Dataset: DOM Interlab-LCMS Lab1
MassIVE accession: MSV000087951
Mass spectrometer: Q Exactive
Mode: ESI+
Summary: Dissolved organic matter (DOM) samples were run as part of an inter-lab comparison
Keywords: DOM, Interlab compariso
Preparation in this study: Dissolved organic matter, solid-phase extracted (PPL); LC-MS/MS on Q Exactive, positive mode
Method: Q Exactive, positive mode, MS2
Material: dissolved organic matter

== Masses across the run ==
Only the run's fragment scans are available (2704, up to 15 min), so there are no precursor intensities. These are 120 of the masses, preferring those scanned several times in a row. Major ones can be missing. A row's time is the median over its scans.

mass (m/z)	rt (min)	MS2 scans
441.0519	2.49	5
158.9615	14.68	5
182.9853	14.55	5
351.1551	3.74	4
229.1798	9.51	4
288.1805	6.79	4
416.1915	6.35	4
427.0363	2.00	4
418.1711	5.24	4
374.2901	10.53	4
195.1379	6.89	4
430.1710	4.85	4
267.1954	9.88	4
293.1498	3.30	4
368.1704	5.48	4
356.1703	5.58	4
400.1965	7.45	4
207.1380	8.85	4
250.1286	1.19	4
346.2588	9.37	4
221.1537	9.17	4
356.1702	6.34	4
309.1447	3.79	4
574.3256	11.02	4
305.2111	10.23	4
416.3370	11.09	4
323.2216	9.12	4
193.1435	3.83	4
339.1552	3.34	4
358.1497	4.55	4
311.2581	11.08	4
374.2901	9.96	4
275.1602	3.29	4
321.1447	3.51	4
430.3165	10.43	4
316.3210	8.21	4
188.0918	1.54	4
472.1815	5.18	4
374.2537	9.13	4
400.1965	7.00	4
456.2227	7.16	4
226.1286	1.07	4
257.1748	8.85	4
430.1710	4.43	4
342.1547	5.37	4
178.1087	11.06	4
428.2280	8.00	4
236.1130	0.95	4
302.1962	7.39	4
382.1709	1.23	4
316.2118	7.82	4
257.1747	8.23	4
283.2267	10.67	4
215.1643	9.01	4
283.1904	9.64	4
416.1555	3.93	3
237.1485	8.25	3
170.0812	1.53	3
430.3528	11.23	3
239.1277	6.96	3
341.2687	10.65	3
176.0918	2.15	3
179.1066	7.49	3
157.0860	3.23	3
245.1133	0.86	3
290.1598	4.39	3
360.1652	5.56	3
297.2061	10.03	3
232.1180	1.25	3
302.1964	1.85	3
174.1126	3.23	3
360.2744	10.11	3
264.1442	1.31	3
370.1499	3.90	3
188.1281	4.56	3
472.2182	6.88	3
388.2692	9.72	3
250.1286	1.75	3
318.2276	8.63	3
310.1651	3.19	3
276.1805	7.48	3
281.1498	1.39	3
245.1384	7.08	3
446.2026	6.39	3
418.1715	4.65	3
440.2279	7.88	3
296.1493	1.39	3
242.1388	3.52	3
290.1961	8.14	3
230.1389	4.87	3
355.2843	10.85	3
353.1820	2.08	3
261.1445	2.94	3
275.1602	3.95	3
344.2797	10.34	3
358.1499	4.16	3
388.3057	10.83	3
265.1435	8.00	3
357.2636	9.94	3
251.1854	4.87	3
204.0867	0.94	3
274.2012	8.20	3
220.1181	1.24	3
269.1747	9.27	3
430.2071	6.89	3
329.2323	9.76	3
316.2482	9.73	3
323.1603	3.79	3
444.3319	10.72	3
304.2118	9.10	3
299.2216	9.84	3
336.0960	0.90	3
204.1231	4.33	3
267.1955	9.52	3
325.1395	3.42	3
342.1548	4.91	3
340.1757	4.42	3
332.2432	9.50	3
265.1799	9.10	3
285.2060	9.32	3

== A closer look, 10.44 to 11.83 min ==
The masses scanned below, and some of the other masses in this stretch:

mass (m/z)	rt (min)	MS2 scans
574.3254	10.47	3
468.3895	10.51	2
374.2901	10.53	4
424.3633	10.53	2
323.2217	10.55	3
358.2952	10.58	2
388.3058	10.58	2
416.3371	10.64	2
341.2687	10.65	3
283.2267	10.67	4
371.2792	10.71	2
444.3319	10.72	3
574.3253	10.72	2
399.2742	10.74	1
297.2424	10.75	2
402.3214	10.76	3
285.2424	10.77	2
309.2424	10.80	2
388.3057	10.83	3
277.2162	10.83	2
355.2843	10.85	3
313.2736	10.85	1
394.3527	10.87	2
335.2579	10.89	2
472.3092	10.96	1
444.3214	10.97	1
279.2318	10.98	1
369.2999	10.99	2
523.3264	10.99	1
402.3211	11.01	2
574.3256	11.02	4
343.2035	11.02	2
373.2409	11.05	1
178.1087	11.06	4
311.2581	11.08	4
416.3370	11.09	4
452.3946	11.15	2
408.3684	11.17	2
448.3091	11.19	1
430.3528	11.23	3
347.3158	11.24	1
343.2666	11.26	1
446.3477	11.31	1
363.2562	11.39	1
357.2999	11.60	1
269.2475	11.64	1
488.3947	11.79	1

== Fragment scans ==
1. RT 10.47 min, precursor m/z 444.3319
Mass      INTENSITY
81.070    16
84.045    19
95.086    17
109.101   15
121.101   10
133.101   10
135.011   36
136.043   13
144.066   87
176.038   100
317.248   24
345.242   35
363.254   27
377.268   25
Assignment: The ion is C24H46NO6+. Confidence 1.00.
Peak formulas, by exact mass: 81.070: C6H9+ | 95.086: C7H11+ | 109.101: C8H13+ | 121.101: C9H13+ | 133.101: C10H13+ | 317.248: C21H33O2+ | 345.242: C22H33O3+ | 363.254: C22H35O4+

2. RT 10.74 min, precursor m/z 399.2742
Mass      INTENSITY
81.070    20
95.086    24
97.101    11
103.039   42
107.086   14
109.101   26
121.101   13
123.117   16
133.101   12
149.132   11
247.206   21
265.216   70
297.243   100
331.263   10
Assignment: C22H39O6+; most likely C22H38O6 as [M+H]+. No structure assigned. Confidence 0.83.
Peak formulas, by exact mass: 81.070: C6H9+ | 95.086: C7H11+ | 97.101: C7H13+ | 103.039: C4H7O3+ | 107.086: C8H11+ | 109.101: C8H13+ | 121.101: C9H13+ | 123.117: C9H15+ | 133.101: C10H13+ | 149.132: C11H17+ | 247.206: C17H27O+ | 265.216: C17H29O2+ | 297.243: C18H33O3+

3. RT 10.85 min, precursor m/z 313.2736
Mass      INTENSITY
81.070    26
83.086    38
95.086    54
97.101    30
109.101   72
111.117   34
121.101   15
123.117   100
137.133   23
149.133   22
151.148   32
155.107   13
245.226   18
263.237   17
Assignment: C19H37O3+; most likely C19H36O3 as [M+H]+. No structure assigned. Confidence 0.86.
Peak formulas, by exact mass: 81.070: C6H9+ | 83.086: C6H11+ | 95.086: C7H11+ | 97.101: C7H13+ | 109.101: C8H13+ | 111.117: C8H15+ | 121.101: C9H13+ | 123.117: C9H15+ | 137.133: C10H17+ | 149.133: C11H17+ | 151.148: C11H19+ | 155.107: C9H15O2+ | 245.226: C18H29+ | 263.237: C18H31O+

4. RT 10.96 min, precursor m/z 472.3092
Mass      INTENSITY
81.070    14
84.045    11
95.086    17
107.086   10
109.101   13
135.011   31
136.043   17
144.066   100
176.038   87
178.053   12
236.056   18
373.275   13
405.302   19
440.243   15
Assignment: C25H46NO5S+; most likely C25H45NO5S as [M+H]+. No structure assigned. Confidence 0.82.
Peak formulas, by exact mass: 81.070: C6H9+ | 84.045: C4H6NO+ | 95.086: C7H11+ | 107.086: C8H11+ | 109.101: C8H13+ | 135.011: C4H7O3S+ | 136.043: C4H10NO2S+ | 144.066: C6H10NO3+ | 176.038: C6H10NO3S+ | 178.053: C6H12NO3S+ | 373.275: C24H37O3+

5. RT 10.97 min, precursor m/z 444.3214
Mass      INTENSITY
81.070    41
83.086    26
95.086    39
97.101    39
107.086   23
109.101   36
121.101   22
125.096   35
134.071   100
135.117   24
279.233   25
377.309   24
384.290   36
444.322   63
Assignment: By mass alone: 135.117 C10H15+, 134.071 C7H8N3+, 125.096 C8H13O+, 121.101 C9H13+, 109.101 C8H13+, 107.086 C8H11+, 97.101 C7H13+, 95.086 C7H11+, 83.086 C6H11+, 81.070 C6H9+.

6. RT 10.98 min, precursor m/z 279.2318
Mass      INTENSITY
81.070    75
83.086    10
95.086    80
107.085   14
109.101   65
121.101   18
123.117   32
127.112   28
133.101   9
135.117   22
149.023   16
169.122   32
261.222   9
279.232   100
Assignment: C18H30O2, [M+H]+: FA 18:3 or an isomer (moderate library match). Compound class: fatty acid.
Peak formulas, by exact mass: 81.070: C6H9+ | 83.086: C6H11+ | 95.086: C7H11+ | 107.085: C8H11+ | 109.101: C8H13+ | 121.101: C9H13+ | 123.117: C9H15+ | 133.101: C10H13+ | 135.117: C10H15+ | 261.222: C18H29O+ | 279.232: C18H31O2+ precursor

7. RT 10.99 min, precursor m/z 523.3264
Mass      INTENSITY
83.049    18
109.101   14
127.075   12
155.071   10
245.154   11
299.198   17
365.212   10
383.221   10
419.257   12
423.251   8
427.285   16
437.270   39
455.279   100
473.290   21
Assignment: C29H47O8+; most likely C29H46O8 as [M+H]+. No structure assigned. Confidence 0.87.
Peak formulas, by exact mass: 83.049: C5H7O+ | 109.101: C8H13+ | 127.075: C7H11O2+ | 155.071: C8H11O3+ | 245.154: C16H21O2+ | 427.285: C27H39O4+ | 437.270: C28H37O4+ | 455.279: C28H39O5+ | 473.290: C28H41O6+

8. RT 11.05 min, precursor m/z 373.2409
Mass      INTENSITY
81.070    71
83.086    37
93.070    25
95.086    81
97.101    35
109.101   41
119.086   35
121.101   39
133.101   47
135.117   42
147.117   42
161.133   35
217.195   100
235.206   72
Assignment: Ranked ion formulas (unconfirmed): C20H37O4S+, score 0.61. If right, neutral C20H36O4S, [M+H]+. Assuming C20H37O4S+: peaks explained: 235.206 C16H27O+, 217.195 C16H25+, 161.133 C12H17+, 147.117 C11H15+, 135.117 C10H15+, 133.101 C10H13+, 121.101 C9H13+, 119.086 C9H11+, 109.101 C8H13+, 97.101 C7H13+, 95.086 C7H11+, 93.070 C7H9+, 83.086 C6H11+, 81.070 C6H9+.

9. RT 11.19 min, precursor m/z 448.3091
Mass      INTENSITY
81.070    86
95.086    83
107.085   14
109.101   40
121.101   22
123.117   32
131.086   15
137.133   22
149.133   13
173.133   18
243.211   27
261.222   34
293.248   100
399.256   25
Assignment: Ranked ion formulas (unconfirmed): C23H46NO5S+, score 0.69. Assuming C23H46NO5S+: peaks explained: 399.256 C22H39O4S+, 293.248 C19H33O2+, 243.211 C18H27+, 173.133 C13H17+, 149.133 C11H17+, 137.133 C10H17+, 131.086 C10H11+, 123.117 C9H15+, 121.101 C9H13+, 109.101 C8H13+, 107.085 C8H11+, 95.086 C7H11+, 81.070 C6H9+.

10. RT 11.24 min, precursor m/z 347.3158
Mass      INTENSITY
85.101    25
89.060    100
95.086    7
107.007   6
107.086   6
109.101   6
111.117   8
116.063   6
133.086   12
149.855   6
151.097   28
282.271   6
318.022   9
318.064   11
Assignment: Tentatively 2-[2-(2-tetradecoxyethoxy)ethoxy]ethanol, CCCCCCCCCCCCCCOCCOCCOCCO or a related isomer (C20H42O4, [M+H]+). Confidence 0.70. Likely class: Organooxygen compounds.
Peak formulas, by exact mass: 85.101: C6H13+ | 95.086: C7H11+ | 107.086: C8H11+ | 109.101: C8H13+ | 111.117: C8H15+ | 151.097: C6H15O4+

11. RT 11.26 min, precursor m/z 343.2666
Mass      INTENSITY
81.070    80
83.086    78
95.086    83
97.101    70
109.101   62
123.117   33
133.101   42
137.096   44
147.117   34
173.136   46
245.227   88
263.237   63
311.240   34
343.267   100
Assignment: Ion formula probably C20H39O2S+. Confidence 0.56.
Peak formulas, by exact mass: 81.070: C6H9+ | 83.086: C6H11+ | 95.086: C7H11+ | 97.101: C7H13+ | 109.101: C8H13+ | 123.117: C9H15+ | 133.101: C10H13+ | 137.096: C9H13O+ | 147.117: C11H15+ | 173.136: C10H21S+ | 245.227: C18H29+ | 263.237: C18H31O+ | 311.240: C19H35OS+ | 343.267: C20H39O2S+ precursor

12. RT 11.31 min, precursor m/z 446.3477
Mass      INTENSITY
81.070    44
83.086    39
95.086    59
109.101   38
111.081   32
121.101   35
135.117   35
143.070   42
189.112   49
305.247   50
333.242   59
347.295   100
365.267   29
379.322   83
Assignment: Ion formula probably C24H48NO6+. Confidence 0.85.
Ranked candidates for C24H44O6 [M+NH4]+: Sorbitan monooleate, CCCCCCCCC=CCCCCCCCC(=O)OCC(O)C1OCC(O)C1O, p=0.06 | not listed, p=0.94
Peak formulas, by exact mass: 81.070: C6H9+ | 83.086: C6H11+ | 95.086: C7H11+ | 109.101: C8H13+ | 111.081: C7H11O+ | 121.101: C9H13+ | 135.117: C10H15+ | 143.070: C7H11O3+ | 189.112: C9H17O4+ | 333.242: C21H33O3+ | 347.295: C23H39O2+

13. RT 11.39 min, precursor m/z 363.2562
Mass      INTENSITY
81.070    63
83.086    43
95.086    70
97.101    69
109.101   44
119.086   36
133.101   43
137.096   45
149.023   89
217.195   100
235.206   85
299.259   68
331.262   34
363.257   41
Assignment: By mass alone: 137.096 C9H13O+, 133.101 C10H13+, 119.086 C9H11+, 109.101 C8H13+, 97.101 C7H13+, 95.086 C7H11+, 83.086 C6H11+, 81.070 C6H9+. Ranked ion formulas (unconfirmed): C19H39O4S+, score 0.42.

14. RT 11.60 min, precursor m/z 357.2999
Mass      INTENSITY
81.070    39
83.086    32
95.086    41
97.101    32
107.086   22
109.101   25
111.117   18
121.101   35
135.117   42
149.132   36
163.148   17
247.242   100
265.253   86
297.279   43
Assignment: C21H41O4+; most likely C21H40O4 as [M+H]+. No structure assigned. Confidence 0.97. Likely class: Fatty Acyls.
Peak formulas, by exact mass: 81.070: C6H9+ | 83.086: C6H11+ | 95.086: C7H11+ | 97.101: C7H13+ | 107.086: C8H11+ | 109.101: C8H13+ | 111.117: C8H15+ | 121.101: C9H13+ | 135.117: C10H15+ | 149.132: C11H17+ | 163.148: C12H19+ | 247.242: C18H31+ | 265.253: C18H33O+ | 297.279: C19H37O2+

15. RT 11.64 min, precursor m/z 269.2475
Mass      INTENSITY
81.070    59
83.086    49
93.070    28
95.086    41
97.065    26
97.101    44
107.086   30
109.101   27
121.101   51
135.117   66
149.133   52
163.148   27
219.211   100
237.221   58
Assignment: The ion is C17H33O2+. Confidence 1.00. Likely class: Fatty Acyls.
Peak formulas, by exact mass: 81.070: C6H9+ | 83.086: C6H11+ | 93.070: C7H9+ | 95.086: C7H11+ | 97.065: C6H9O+ | 97.101: C7H13+ | 107.086: C8H11+ | 109.101: C8H13+ | 121.101: C9H13+ | 135.117: C10H15+ | 219.211: C16H27+ | 237.221: C16H29O+

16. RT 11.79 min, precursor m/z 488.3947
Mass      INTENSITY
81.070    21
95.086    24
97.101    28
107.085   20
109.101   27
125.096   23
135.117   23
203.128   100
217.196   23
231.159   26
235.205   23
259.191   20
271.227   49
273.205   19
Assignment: C27H54NO6+; most likely C27H50O6 as [M+NH4]+. No structure assigned. Confidence 0.89.
Peak formulas, by exact mass: 81.070: C6H9+ | 95.086: C7H11+ | 97.101: C7H13+ | 107.085: C8H11+ | 109.101: C8H13+ | 125.096: C8H13O+ | 135.117: C10H15+ | 203.128: C10H19O4+ | 217.196: C16H25+ | 231.159: C12H23O4+ | 235.205: C16H27O+ | 259.191: C14H27O4+ | 271.227: C16H31O3+ | 273.205: C15H29O4+

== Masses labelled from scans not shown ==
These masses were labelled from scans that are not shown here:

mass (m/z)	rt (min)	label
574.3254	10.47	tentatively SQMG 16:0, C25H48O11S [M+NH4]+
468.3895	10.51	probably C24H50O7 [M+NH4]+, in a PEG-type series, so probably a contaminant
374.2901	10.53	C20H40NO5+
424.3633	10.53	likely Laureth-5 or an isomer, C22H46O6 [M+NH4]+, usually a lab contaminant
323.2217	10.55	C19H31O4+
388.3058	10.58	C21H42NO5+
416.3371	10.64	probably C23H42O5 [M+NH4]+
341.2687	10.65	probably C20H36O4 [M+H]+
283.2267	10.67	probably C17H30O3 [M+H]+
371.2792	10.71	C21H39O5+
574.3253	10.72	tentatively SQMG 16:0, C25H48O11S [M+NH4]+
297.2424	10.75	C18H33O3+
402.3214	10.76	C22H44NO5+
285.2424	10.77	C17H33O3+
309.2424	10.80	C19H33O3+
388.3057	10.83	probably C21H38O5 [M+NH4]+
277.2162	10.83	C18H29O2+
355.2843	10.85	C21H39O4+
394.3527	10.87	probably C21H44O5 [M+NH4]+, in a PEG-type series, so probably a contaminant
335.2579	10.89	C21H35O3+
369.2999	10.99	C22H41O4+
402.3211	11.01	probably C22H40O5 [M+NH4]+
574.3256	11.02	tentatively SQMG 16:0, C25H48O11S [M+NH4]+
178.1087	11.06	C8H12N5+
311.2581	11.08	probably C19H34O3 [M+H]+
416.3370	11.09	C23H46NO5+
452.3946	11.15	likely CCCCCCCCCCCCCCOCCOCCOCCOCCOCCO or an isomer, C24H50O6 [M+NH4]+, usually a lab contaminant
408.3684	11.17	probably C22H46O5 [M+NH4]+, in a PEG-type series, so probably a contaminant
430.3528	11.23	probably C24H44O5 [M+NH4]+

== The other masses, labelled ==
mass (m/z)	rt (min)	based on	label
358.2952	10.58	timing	probably [M+NH4]+ of the molecule that gives 341.2687 (C20H36O4)
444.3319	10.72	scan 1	C24H46NO6+
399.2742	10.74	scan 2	probably C22H38O6 [M+H]+
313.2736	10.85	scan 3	probably C19H36O3 [M+H]+
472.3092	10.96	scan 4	probably C25H45NO5S [M+H]+
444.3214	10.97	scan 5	no label
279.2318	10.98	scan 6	tentatively FA 18:3 or an isomer, C18H30O2 [M+H]+
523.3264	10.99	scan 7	probably C29H46O8 [M+H]+
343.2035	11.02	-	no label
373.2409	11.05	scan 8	no label
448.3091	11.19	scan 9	no label
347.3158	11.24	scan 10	tentatively 2-[2-(2-tetradecoxyethoxy)ethoxy]ethanol or an isomer, C20H42O4 [M+H]+, usually a lab contaminant
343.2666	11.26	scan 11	tentatively C20H39O2S+
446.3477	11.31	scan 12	tentatively C24H48NO6+
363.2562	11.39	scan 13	no label
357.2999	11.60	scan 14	probably C21H40O4 [M+H]+
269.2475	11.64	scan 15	C17H33O2+
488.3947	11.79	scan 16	probably C27H50O6 [M+NH4]+

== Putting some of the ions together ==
- At 10.65 min, 2 masses probably come from one molecule, C20H36O4: 341.2687 [M+H]+ and 358.2952 [M+NH4]+.